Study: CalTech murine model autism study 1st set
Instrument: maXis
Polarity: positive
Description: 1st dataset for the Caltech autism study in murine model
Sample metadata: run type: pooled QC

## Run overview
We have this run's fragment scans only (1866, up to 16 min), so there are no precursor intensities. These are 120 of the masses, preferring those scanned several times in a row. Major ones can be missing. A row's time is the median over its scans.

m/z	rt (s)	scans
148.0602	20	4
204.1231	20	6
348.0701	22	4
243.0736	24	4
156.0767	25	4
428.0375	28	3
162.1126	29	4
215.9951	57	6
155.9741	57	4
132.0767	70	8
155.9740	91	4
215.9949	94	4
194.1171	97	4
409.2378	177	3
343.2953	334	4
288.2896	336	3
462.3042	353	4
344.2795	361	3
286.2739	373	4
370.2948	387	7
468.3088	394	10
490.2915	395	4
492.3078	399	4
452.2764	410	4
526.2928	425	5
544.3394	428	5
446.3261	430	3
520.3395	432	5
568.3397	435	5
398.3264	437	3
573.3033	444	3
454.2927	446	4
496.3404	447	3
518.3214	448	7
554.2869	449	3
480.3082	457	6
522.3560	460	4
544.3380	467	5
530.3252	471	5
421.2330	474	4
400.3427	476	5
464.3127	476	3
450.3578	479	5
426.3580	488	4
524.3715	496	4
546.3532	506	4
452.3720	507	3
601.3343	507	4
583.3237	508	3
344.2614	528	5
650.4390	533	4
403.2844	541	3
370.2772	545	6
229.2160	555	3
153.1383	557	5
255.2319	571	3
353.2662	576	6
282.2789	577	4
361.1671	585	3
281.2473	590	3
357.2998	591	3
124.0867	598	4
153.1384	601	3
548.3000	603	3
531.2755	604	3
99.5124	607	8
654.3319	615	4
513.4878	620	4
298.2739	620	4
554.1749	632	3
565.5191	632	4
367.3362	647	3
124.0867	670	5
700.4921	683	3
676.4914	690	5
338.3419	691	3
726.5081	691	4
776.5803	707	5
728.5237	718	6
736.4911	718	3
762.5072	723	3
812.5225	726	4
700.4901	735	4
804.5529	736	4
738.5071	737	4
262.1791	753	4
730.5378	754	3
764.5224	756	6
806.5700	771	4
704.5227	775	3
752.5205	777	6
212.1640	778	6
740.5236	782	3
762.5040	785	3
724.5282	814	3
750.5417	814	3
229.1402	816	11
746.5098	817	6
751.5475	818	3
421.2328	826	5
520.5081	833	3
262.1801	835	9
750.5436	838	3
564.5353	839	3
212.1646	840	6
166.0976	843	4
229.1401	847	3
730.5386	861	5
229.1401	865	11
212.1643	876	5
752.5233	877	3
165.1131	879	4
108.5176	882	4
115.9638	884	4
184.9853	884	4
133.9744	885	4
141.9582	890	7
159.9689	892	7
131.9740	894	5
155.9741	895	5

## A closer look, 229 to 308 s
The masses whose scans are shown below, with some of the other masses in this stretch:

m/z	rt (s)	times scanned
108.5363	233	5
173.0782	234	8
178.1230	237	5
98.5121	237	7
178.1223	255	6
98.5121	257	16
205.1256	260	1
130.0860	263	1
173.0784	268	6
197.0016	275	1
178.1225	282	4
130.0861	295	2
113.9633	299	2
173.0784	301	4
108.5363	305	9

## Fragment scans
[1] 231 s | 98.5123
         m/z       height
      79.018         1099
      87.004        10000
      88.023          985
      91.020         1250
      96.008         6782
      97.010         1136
No annotation.

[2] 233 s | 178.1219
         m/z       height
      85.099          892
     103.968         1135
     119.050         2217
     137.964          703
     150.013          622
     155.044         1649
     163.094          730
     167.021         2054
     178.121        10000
The ion is C11H16NO+. A better scan would help confirm this.

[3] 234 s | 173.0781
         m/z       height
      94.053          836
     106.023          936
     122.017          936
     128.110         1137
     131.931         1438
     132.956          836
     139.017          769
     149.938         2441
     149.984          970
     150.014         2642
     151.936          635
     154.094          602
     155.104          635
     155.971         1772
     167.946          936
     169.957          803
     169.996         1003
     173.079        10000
Tentative composition C6H14NaO4+. This spectrum alone may not be enough to confirm it.

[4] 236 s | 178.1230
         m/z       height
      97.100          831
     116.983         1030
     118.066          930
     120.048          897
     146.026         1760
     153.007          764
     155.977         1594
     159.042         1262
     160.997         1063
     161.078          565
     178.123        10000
Tentative composition C11H16NO+. A better scan would help confirm this.

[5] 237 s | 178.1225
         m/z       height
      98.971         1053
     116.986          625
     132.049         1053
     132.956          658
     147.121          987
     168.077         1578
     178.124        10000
Tentative composition C11H16NO+.

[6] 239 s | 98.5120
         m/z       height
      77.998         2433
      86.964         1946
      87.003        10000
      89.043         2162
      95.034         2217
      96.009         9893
No annotation.

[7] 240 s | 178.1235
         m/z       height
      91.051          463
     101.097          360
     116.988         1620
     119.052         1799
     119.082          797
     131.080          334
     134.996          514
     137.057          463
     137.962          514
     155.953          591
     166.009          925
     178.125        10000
Not annotated.

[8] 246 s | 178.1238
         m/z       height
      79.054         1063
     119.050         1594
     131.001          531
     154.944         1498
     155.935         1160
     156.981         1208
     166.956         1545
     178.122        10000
Tentative composition C11H16NO+. A better scan would help confirm this.

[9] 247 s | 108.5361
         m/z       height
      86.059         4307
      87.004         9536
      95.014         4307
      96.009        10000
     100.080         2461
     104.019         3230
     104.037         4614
No annotation.

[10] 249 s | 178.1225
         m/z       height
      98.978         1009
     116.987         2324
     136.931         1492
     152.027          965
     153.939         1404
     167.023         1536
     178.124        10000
Tentative composition C11H16NO+. A better scan would help confirm this.

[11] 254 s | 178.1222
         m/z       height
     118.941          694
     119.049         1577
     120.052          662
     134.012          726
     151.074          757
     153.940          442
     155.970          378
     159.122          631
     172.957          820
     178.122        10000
Tentative composition C11H16NO+.

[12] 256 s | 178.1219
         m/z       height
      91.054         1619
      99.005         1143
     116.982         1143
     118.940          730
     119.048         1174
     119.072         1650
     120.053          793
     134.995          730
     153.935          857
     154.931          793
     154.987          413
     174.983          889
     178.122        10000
The ion is C11H16NO+.

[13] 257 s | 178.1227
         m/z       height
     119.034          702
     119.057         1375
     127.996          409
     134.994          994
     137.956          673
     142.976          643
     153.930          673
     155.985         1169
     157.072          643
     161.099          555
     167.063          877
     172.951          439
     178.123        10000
The ion is C11H16NO+. A better scan would help confirm this.

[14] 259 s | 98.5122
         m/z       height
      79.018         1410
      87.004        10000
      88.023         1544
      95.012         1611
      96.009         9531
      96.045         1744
Unassigned.

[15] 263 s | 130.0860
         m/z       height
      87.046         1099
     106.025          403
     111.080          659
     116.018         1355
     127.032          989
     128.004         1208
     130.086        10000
Tentative composition C6H12NO2+.

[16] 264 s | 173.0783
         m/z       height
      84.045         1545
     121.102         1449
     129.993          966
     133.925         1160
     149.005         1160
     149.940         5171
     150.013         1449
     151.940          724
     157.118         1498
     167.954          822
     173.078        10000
No confident match or formula.

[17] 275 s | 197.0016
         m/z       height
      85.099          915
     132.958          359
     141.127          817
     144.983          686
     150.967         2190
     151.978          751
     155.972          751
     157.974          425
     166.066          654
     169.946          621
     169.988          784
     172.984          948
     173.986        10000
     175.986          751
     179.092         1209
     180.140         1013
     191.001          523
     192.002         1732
Tentative composition C7H5N2O3S+. A better scan would help confirm this. Much of the strong signal is not assigned to this ion.

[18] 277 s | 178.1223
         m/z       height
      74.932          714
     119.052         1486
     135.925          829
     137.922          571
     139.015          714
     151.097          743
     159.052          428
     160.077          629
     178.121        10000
The ion is C11H16NO+. A better scan would help confirm this.

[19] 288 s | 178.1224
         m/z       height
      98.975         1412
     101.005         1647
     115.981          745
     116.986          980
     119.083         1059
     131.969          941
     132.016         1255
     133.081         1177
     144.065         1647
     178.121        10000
Tentative composition C11H16NO+.

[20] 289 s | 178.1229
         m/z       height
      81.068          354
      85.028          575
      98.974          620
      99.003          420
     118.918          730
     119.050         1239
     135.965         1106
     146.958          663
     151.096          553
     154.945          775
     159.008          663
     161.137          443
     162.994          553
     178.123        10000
The ion is C11H16NO+. A better scan would help confirm this.

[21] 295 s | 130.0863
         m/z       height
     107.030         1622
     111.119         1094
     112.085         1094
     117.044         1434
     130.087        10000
The ion is C6H12NO2+.

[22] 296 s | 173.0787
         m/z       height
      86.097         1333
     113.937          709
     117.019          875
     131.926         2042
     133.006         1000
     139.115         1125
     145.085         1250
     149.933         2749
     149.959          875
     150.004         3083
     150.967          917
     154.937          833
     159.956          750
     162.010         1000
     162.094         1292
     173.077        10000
Neutral losses: CO to 145.085.

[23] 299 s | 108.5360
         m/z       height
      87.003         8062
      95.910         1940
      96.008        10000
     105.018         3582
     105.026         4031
No annotation.

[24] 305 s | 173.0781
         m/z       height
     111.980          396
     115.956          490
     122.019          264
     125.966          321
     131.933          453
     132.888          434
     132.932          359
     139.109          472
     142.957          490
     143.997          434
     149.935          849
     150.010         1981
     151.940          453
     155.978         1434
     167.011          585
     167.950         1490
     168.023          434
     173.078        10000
Tentative composition C6H14NaO4+. This spectrum alone may not be enough to confirm it.

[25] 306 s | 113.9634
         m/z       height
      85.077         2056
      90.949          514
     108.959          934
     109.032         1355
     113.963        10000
Likely iron adduct ion: FeC2H4NO+. A better scan would help confirm this. Estimated probability 0.90.

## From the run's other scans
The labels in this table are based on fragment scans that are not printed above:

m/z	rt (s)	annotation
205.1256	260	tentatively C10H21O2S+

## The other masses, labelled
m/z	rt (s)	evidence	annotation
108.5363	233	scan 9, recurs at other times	unknown (perhaps background, or a peak's tail)
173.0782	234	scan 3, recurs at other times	tentatively C6H14NaO4+ (perhaps background, or a peak's tail)
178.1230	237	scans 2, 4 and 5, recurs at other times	probably C11H16NO+ (perhaps background, or a peak's tail)
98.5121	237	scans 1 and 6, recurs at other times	unknown (perhaps background, or a peak's tail)
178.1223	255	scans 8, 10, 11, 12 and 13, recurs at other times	tentatively C11H16NO+ (perhaps background, or a peak's tail)
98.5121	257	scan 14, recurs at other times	unknown (perhaps background, or a peak's tail)
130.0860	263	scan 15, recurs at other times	tentatively C6H12NO2+ (perhaps background, or a peak's tail)
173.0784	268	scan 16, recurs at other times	unknown (perhaps background, or a peak's tail)
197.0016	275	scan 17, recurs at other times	tentatively C7H5N2O3S+ (the spectrum may be mixed) (perhaps background, or a peak's tail)
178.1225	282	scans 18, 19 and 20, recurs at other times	probably C11H16NO+ (perhaps background, or a peak's tail)
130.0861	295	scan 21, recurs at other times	probably C6H12NO2+ (perhaps background, or a peak's tail)
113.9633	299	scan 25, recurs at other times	probably an iron adduct ion (perhaps background, or a peak's tail)
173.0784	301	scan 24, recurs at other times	tentatively C6H14NaO4+ (perhaps background, or a peak's tail)
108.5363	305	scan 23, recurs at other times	unknown (perhaps background, or a peak's tail)